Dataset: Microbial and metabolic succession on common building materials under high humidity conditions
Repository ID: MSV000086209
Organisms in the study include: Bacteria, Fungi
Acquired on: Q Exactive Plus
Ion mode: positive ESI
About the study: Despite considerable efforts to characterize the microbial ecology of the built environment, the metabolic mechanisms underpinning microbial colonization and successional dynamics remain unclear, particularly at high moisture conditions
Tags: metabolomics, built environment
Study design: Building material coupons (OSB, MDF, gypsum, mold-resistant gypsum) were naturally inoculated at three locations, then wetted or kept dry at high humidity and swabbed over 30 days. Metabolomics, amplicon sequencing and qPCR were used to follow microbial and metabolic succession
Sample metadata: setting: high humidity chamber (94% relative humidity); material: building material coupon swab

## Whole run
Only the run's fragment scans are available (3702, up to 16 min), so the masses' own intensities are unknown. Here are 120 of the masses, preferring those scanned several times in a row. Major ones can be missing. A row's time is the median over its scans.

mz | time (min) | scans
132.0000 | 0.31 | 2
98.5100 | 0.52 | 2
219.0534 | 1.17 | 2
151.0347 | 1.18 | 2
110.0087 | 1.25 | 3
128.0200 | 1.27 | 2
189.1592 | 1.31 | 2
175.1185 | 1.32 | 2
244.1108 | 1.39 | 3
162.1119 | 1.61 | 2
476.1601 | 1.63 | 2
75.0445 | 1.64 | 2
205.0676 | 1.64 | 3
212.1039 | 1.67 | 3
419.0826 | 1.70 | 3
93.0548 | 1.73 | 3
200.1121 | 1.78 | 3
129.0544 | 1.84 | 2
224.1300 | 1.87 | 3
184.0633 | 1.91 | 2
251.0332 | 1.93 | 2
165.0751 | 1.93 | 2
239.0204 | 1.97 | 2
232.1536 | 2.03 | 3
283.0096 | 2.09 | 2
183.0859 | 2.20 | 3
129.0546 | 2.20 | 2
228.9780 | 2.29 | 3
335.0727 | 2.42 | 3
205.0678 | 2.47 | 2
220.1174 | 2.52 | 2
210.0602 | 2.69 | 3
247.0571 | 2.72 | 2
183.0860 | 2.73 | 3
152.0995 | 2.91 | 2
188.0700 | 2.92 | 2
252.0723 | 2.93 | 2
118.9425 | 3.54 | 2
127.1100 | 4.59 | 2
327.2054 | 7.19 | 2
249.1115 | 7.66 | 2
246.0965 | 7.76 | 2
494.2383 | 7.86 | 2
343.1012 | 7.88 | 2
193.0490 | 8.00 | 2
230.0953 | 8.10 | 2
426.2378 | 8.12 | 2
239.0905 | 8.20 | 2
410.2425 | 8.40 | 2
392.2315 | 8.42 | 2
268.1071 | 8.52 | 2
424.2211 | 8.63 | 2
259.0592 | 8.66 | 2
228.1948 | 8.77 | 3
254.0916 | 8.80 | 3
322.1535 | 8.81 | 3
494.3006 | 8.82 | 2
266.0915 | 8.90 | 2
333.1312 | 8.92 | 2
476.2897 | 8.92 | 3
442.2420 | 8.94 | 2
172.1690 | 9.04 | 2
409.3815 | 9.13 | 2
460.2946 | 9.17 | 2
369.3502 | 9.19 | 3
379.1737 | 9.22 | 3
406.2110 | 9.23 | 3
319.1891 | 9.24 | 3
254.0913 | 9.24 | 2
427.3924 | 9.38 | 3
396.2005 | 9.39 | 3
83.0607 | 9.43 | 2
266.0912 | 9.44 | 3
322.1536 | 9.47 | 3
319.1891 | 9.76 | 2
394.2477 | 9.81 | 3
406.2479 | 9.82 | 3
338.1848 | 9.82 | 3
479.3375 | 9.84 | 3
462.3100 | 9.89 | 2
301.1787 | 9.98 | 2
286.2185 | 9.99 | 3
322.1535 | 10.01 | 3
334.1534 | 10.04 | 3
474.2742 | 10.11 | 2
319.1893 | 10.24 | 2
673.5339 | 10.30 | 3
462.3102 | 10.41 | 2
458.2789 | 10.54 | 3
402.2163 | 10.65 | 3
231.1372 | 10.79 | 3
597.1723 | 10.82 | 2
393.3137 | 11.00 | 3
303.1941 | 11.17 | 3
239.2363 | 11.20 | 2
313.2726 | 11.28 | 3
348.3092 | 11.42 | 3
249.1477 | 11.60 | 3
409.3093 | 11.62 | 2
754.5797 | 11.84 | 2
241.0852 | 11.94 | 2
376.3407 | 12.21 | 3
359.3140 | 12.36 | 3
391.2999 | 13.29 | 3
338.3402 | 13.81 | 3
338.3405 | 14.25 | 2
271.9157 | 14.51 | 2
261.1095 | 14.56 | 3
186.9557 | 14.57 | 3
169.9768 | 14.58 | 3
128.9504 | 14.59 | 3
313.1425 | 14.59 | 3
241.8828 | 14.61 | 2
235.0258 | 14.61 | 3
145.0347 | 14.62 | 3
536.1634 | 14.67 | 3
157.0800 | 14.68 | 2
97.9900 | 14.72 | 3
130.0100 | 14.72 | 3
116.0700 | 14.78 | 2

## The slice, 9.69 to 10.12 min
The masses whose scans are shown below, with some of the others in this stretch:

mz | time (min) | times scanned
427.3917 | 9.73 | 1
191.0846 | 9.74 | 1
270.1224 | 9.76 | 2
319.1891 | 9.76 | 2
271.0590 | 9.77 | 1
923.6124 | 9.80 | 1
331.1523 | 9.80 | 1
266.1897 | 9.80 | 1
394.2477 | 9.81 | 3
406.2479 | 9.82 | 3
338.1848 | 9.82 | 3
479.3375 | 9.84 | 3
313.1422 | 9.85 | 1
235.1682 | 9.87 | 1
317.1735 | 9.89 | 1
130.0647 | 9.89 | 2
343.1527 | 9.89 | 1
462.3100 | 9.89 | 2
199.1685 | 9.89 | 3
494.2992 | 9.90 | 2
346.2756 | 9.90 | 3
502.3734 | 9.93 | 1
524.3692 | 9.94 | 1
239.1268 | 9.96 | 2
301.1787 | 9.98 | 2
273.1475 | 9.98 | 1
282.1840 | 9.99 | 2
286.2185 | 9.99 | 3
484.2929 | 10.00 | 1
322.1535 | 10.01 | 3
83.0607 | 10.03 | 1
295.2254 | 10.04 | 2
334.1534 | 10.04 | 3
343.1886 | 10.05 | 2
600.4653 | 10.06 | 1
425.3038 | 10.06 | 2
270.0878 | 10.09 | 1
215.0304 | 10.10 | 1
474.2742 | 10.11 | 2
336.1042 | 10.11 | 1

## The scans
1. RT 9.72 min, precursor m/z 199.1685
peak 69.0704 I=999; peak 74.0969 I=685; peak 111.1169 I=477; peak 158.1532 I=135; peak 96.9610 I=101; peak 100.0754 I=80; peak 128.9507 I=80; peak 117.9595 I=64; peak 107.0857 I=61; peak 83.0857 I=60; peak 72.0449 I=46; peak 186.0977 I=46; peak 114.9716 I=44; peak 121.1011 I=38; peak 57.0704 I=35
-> Likely formula C12H22O2 ([M+H]+, ion C12H23O2+). Estimated probability 0.96.
Peak formulas, by exact mass:
- 69.0704 = C5H9+ (loss of C7H14O2)
- 83.0857 = C6H11+ (loss of C6H12O2)
- 107.0857 = C8H11+
- 111.1169 = C8H15+ (loss of C4H8O2)

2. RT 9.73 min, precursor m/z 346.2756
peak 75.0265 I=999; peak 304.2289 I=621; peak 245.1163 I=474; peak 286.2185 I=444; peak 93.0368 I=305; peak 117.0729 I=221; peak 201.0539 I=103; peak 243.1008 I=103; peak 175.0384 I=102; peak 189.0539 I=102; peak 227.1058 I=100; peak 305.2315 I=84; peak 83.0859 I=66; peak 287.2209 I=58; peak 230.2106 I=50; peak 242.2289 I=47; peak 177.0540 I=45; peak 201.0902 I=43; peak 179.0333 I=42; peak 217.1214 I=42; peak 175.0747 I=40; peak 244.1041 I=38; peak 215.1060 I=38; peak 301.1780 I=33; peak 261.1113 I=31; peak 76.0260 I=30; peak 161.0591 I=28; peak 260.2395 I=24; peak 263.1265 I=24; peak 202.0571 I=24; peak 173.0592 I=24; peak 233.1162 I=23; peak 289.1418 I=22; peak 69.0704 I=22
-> Precursor loses C3H6 to 304.2289. Small ions: 83.0859 C6H11+. Formula: undetermined. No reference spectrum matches.

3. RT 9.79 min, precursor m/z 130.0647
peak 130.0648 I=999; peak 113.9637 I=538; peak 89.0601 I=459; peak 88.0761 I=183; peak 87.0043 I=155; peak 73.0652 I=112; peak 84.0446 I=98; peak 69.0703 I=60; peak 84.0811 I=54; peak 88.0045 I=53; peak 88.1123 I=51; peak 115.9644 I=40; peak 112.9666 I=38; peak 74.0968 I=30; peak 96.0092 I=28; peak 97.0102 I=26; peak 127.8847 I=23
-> Best ion formula, uncertain: C9H8N+. The call may need more than this one scan.

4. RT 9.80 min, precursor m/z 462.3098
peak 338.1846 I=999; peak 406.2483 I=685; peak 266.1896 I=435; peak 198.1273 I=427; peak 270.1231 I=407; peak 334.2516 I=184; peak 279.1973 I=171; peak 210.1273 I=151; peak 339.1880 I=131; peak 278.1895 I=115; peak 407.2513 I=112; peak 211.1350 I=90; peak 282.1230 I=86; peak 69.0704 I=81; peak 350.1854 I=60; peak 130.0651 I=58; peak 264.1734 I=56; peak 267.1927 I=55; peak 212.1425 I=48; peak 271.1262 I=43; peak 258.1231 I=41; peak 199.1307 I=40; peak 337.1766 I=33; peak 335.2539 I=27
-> echinulin, C29H39N3O2, [M+H]+, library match (level 2). SMILES C=CC(C)(C)c1[nH]c2c(CC=C(C)C)cc(CC=C(C)C)cc2c1CC1NC(=O)C(C)NC1=O. Belongs to Carboxylic acids and derivatives.
Peak formulas, by exact mass:
- 130.0651 = C9H8N+ indolylmethyl (quinolinium)
- 198.1273 = C14H16N+
- 210.1273 = C15H16N+
- 212.1425 = C15H18N+
- 264.1734 = C19H22N+ (loss of C10H18N2O2)
- 266.1896 = C19H24N+ (loss of C10H16N2O2)
- 270.1231 = C15H16N3O2+ (loss of C14H24)
- 278.1895 = C20H24N+ (loss of C9H16N2O2)
- 279.1973 = C20H25N+•
- 282.1230 = C16H16N3O2+ (loss of C13H24)
- 334.2516 = C24H32N+ (loss of C5H8N2O2)
- 338.1846 = C20H24N3O2+ (loss of C9H16)
- 350.1854 = C21H24N3O2+ (loss of C8H16)
- 406.2483 = C25H32N3O2+ (loss of C4H8)

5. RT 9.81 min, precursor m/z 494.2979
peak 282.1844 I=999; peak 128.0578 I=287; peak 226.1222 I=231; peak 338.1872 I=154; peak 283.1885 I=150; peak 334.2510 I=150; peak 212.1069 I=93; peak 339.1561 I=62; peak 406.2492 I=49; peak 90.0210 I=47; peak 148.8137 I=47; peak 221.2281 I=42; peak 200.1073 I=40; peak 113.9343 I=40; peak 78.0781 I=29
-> Likely formula C29H39N3O4 ([M+H]+, ion C29H40N3O4+). Estimated probability 0.94.
Chance of each structure for C29H39N3O4 [M+H]+:
- C=CC(C)(C)C(=O)Nc1c(CC=C(C)C)cc(CC=C(C)C)cc1C(=O)CC1NC(=O)C(C)NC1=O 16%
- not listed 84%
Peak formulas, by exact mass:
- 200.1073 = C13H14NO+
- 212.1069 = C14H14NO+
- 226.1222 = C15H16NO+
- 282.1844 = C19H24NO+
- 334.2510 = C24H32N+ (loss of C5H8N2O4)
- 338.1872 = C20H24N3O2+ (loss of C9H16O2)
- 406.2492 = C25H32N3O2+ (loss of C4H8O2)

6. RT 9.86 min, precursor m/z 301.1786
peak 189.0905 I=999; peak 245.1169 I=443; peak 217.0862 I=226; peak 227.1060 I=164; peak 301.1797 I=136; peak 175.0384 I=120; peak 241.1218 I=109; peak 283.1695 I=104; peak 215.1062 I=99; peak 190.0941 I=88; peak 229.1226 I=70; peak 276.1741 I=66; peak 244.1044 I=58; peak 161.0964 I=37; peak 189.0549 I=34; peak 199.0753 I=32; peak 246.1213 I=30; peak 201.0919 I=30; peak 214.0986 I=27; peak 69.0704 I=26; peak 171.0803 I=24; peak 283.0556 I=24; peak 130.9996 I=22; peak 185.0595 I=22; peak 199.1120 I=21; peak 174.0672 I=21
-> The ion is C19H25O3+. Estimated probability 1.00.
Peak formulas, by exact mass:
- 175.0384 = C10H7O3+ (loss of C9H18)
- 189.0905 = C12H13O2+ (loss of C7H12O)
- 215.1062 = C14H15O2+ (loss of C5H10O)
- 217.0862 = C13H13O3+ (loss of C6H12)
- 227.1060 = C15H15O2+ (loss of C4H10O)
- 229.1226 = C15H17O2+ (loss of C4H8O)
- 241.1218 = C16H17O2+ (loss of C3H8O)
- 245.1169 = C15H17O3+ (loss of C4H8)
- 283.1695 = C19H23O2+ (loss of H2O)
- 301.1797 = C19H25O3+ (precursor)

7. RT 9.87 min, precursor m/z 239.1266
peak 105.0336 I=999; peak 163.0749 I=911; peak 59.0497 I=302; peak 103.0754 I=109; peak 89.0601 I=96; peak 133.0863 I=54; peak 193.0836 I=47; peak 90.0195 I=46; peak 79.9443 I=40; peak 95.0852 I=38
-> Likely formula C13H18O4 ([M+H]+, ion C13H19O4+). Estimated probability 0.98.
Chance of each structure for C13H18O4 [M+H]+:
- 2-[2-(2-methoxyethoxy)ethoxy]-1-phenylethanone, COCCOCCOCC(=O)c1ccccc1 14%
- 1-(2-hydroxypropoxy)propan-2-yl benzoate, CC(O)COCC(C)OC(=O)c1ccccc1 9%
- not listed 77%
Peak formulas, by exact mass:
- 59.0497 = C3H7O+ (loss of C10H12O3)
- 89.0601 = C4H9O2+ (loss of C9H10O2)
- 103.0754 = C5H11O2+ (loss of C8H8O2)
- 105.0336 = C7H5O+ (loss of C6H14O3)
- 133.0863 = C6H13O3+ (loss of C7H6O)
- 163.0749 = C10H11O2+ (loss of C3H8O2)

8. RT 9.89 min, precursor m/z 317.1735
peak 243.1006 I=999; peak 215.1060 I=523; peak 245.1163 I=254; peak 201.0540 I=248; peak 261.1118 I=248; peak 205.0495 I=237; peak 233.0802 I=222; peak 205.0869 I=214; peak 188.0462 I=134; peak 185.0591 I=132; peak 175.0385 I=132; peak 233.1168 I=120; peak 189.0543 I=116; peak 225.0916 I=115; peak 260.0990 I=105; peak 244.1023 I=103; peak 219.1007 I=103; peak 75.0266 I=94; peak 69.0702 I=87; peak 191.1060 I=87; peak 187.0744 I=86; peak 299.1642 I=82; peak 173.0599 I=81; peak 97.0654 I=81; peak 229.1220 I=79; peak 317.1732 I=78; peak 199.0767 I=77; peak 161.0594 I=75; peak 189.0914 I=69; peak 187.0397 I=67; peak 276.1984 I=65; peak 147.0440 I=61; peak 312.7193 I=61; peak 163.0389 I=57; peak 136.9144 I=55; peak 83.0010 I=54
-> Likely formula C19H24O4 ([M+H]+, ion C19H25O4+). Estimated probability 0.82.
Peak formulas, by exact mass:
- 69.0702 = C5H9+
- 97.0654 = C6H9O+
- 147.0440 = C9H7O2+ (loss of C10H18O2)
- 161.0594 = C10H9O2+ (loss of C9H16O2)
- 163.0389 = C9H7O3+ (loss of C10H18O)
- 173.0599 = C11H9O2+ (loss of C8H16O2)
- 175.0385 = C10H7O3+ (loss of C9H18O)
- 185.0591 = C12H9O2+ (loss of C7H16O2)
- 187.0397 = C11H7O3+ (loss of C8H18O)
- 187.0744 = C12H11O2+ (loss of C7H14O2)
- 188.0462 = C11H8O3+•
- 189.0543 = C11H9O3+ (loss of C8H16O)
- 189.0914 = C12H13O2+ (loss of C7H12O2)
- 191.1060 = C12H15O2+ (loss of C7H10O2)
- 201.0540 = C12H9O3+ (loss of C7H16O)
- 205.0495 = C11H9O4+ (loss of C8H16)
- 205.0869 = C12H13O3+ (loss of C7H12O)
- 215.1060 = C14H15O2+ (loss of C5H10O2)
- 219.1007 = C13H15O3+ (loss of C6H10O)
- 229.1220 = C15H17O2+ (loss of C4H8O2)
- 233.0802 = C13H13O4+ (loss of C6H12)
- 233.1168 = C14H17O3+ (loss of C5H8O)
- 243.1006 = C15H15O3+ (loss of C4H10O)
- 245.1163 = C15H17O3+ (loss of C4H8O)
- 261.1118 = C15H17O4+ (loss of C4H8)
- 299.1642 = C19H23O3+ (loss of H2O)
- 317.1732 = C19H25O4+ (precursor)

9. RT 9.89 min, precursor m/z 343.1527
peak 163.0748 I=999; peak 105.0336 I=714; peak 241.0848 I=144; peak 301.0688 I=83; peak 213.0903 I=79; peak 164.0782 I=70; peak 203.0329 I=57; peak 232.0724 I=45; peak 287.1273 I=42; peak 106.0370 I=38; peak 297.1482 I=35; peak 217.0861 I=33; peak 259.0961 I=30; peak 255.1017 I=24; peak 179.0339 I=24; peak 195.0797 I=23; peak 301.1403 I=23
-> Best ion formula, uncertain: C20H23O5+. Estimated probability 0.68.
Peak formulas, by exact mass:
- 105.0336 = C7H5O+
- 163.0748 = C10H11O2+ (loss of C10H12O3)
- 203.0329 = C11H7O4+ (loss of C9H16O)
- 213.0903 = C14H13O2+ (loss of C6H10O3)
- 241.0848 = C15H13O3+ (loss of C5H10O2)
- 287.1273 = C17H19O4+ (loss of C3H4O)

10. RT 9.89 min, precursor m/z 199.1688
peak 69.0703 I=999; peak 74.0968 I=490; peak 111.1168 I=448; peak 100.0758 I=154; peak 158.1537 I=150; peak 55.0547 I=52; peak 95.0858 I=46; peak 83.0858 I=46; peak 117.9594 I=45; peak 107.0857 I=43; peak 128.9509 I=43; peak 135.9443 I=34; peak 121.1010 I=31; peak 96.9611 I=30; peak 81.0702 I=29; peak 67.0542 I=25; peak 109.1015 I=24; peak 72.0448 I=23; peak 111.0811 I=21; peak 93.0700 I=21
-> Likely formula C12H22O2 ([M+H]+, ion C12H23O2+). Estimated probability 0.96.
Peak formulas, by exact mass:
- 55.0547 = C4H7+ (loss of C8H16O2)
- 69.0703 = C5H9+ (loss of C7H14O2)
- 83.0858 = C6H11+ (loss of C6H12O2)
- 95.0858 = C7H11+ (loss of C5H12O2)
- 107.0857 = C8H11+
- 111.1168 = C8H15+ (loss of C4H8O2)

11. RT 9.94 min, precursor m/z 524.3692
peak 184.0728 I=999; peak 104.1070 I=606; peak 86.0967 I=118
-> Fragments are those of a lysophosphatidylcholine. Mass fits LPC 18:0, C26H54NO7P, as [M+H]+.
Peak formulas, by exact mass:
- 86.0967 = C5H12N+
- 104.1070 = C5H14NO+
- 184.0728 = C5H15NO4P+

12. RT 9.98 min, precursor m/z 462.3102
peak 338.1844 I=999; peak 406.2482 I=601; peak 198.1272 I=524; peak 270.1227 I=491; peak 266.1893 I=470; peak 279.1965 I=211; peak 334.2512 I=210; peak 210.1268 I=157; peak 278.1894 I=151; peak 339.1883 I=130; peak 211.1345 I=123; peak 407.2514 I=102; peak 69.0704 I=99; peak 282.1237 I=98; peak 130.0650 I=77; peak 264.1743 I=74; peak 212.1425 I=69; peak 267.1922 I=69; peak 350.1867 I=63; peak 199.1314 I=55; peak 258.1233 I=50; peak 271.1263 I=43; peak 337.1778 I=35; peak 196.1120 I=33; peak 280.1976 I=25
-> Level 2: echinulin | C29H39N3O2 | [M+H]+ | [nH]1c(C(C)(C)C=C)c(CC2NC(=O)C(C)NC2=O)c2cc(CC=C(C)C)cc(CC=C(C)C)c12. Compound class: Carboxylic acids and derivatives.
Peak formulas, by exact mass:
- 130.0650 = C9H8N+ indolylmethyl (quinolinium)
- 196.1120 = C14H14N+
- 198.1272 = C14H16N+
- 210.1268 = C15H16N+
- 211.1345 = C15H17N+•
- 212.1425 = C15H18N+
- 264.1743 = C19H22N+ (loss of C10H18N2O2)
- 266.1893 = C19H24N+ (loss of C10H16N2O2)
- 270.1227 = C15H16N3O2+ (loss of C14H24)
- 278.1894 = C20H24N+ (loss of C9H16N2O2)
- 279.1965 = C20H25N+•
- 282.1237 = C16H16N3O2+ (loss of C13H24)
- 334.2512 = C24H32N+ (loss of C5H8N2O2)
- 338.1844 = C20H24N3O2+ (loss of C9H16)
- 350.1867 = C21H24N3O2+ (loss of C8H16)
- 406.2482 = C25H32N3O2+ (loss of C4H8)

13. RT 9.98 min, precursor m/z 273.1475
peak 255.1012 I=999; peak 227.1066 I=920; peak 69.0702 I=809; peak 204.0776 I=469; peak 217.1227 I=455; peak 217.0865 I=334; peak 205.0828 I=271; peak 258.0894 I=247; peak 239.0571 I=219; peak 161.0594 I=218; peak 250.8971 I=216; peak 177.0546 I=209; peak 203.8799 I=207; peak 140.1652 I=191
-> Best ion formula, uncertain: C17H21O3+. Estimated probability 0.79.
Peak formulas, by exact mass:
- 69.0702 = C5H9+
- 161.0594 = C10H9O2+ (loss of C7H12O)
- 177.0546 = C10H9O3+ (loss of C7H12)
- 204.0776 = C12H12O3+•
- 217.0865 = C13H13O3+ (loss of C4H8)
- 217.1227 = C14H17O2+ (loss of C3H4O)
- 227.1066 = C15H15O2+ (loss of C2H6O)

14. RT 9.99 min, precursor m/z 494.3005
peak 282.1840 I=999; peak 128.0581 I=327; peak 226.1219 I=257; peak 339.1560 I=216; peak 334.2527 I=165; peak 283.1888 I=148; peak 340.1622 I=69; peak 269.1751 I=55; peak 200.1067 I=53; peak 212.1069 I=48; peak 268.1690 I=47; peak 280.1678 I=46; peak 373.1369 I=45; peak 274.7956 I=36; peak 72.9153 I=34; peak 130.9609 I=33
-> Likely formula C29H39N3O4 ([M+H]+, ion C29H40N3O4+). Estimated probability 0.96.
Chance of each structure for C29H39N3O4 [M+H]+:
- C=CC(C)(C)C(=O)Nc1c(CC=C(C)C)cc(CC=C(C)C)cc1C(=O)CC1NC(=O)C(C)NC1=O 16%
- not listed 84%
Peak formulas, by exact mass:
- 200.1067 = C13H14NO+
- 212.1069 = C14H14NO+
- 226.1219 = C15H16NO+
- 268.1690 = C18H22NO+
- 269.1751 = C15H25O4+
- 280.1678 = C19H22NO+
- 282.1840 = C19H24NO+
- 334.2527 = C24H32N+ (loss of C5H8N2O4)
- 339.1560 = C19H21N3O3+•

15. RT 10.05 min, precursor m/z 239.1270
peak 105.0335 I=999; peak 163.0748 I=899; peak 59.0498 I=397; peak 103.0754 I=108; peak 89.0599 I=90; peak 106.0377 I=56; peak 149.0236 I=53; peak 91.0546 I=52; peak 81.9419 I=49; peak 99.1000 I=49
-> Likely formula C13H18O4 ([M+H]+, ion C13H19O4+). Estimated probability 0.99.
Chance of each structure for C13H18O4 [M+H]+:
- 2-[2-(2-methoxyethoxy)ethoxy]-1-phenylethanone, COCCOCCOCC(=O)c1ccccc1 14%
- 1-(2-hydroxypropoxy)propan-2-yl benzoate, CC(O)COCC(C)OC(=O)c1ccccc1 9%
- not listed 77%
Peak formulas, by exact mass:
- 59.0498 = C3H7O+ (loss of C10H12O3)
- 89.0599 = C4H9O2+ (loss of C9H10O2)
- 91.0546 = C7H7+ (loss of C6H12O4)
- 103.0754 = C5H11O2+ (loss of C8H8O2)
- 105.0335 = C7H5O+ (loss of C6H14O3)
- 163.0748 = C10H11O2+ (loss of C3H8O2)

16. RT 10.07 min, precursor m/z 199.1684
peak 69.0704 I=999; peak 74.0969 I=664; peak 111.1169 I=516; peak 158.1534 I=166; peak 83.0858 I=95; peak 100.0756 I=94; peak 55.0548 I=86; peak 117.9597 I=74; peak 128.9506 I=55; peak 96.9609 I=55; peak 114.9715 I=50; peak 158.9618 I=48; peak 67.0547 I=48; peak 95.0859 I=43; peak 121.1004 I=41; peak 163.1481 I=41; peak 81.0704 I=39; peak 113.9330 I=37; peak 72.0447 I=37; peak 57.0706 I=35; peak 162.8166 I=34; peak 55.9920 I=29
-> Likely formula C12H22O2 ([M+H]+, ion C12H23O2+). Estimated probability 0.95.
Peak formulas, by exact mass:
- 55.0548 = C4H7+ (loss of C8H16O2)
- 67.0547 = C5H7+ (loss of C7H16O2)
- 69.0704 = C5H9+ (loss of C7H14O2)
- 83.0858 = C6H11+ (loss of C6H12O2)
- 95.0859 = C7H11+ (loss of C5H12O2)
- 111.1169 = C8H15+ (loss of C4H8O2)
- 121.1004 = C9H13+
- 163.1481 = C12H19+ (loss of 2 H2O)

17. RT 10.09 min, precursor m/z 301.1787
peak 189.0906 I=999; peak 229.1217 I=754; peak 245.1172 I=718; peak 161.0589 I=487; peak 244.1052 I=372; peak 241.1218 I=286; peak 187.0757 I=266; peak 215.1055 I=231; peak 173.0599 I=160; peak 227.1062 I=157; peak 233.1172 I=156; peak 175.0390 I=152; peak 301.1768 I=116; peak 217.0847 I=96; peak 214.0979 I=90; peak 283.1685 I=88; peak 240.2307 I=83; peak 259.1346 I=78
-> The ion is C19H25O3+. Estimated probability 1.00.
Peak formulas, by exact mass:
- 161.0589 = C10H9O2+ (loss of C9H16O)
- 173.0599 = C11H9O2+ (loss of C8H16O)
- 175.0390 = C10H7O3+ (loss of C9H18)
- 187.0757 = C12H11O2+ (loss of C7H14O)
- 189.0906 = C12H13O2+ (loss of C7H12O)
- 215.1055 = C14H15O2+ (loss of C5H10O)
- 217.0847 = C13H13O3+ (loss of C6H12)
- 227.1062 = C15H15O2+ (loss of C4H10O)
- 229.1217 = C15H17O2+ (loss of C4H8O)
- 233.1172 = C14H17O3+ (loss of C5H8)
- 241.1218 = C16H17O2+ (loss of C3H8O)
- 245.1172 = C15H17O3+ (loss of C4H8)
- 283.1685 = C19H23O2+ (loss of H2O)
- 301.1768 = C19H25O3+ (precursor)

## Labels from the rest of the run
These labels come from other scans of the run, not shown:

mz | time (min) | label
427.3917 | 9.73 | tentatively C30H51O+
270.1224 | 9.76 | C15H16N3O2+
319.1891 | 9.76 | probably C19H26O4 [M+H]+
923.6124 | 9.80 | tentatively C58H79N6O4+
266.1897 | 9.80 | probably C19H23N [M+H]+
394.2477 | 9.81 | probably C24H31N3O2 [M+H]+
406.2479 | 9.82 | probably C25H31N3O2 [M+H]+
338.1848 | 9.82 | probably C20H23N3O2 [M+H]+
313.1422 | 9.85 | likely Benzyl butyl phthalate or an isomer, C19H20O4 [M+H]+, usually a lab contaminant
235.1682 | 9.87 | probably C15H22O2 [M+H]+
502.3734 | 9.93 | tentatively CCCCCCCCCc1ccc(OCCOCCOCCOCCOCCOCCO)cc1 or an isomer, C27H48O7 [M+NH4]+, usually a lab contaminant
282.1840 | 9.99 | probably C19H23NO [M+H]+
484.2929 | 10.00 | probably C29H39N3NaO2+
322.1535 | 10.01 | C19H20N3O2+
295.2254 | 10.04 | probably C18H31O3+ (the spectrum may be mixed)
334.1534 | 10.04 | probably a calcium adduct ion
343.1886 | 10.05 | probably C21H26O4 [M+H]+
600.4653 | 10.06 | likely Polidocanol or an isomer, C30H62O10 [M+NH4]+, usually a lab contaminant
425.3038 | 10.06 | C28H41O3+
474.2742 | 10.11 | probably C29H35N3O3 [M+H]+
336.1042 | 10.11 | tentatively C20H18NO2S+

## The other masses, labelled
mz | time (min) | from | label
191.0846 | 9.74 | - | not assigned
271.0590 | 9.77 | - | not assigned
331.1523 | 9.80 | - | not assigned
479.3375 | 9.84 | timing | probably [M+NH4]+ of the molecule that gives 462.3100 (putatively echinulin)
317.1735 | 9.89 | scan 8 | probably C19H24O4 [M+H]+
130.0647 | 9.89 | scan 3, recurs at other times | tentatively C9H8N+ (perhaps background, or a peak's tail)
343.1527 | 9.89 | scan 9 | tentatively C20H23O5+
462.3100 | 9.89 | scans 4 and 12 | putatively echinulin, C29H39N3O2 [M+H]+
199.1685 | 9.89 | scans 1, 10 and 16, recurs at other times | probably C12H22O2 [M+H]+ (perhaps background, or a peak's tail)
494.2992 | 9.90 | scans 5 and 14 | probably C29H39N3O4 [M+H]+
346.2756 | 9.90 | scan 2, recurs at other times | not assigned (perhaps background, or a peak's tail)
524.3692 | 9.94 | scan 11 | LPC 18:0, C26H54NO7P [M+H]+
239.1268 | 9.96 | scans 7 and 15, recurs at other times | probably C13H18O4 [M+H]+ (perhaps background, or a peak's tail)
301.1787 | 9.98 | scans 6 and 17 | C19H25O3+
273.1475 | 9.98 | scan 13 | tentatively C17H21O3+
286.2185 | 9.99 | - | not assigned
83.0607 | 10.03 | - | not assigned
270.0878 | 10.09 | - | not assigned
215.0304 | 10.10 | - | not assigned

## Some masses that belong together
- At 9.89 min, 2 masses probably come from one molecule, putatively echinulin (C29H39N3O2): 462.3100 [M+H]+ and 479.3375 [M+NH4]+.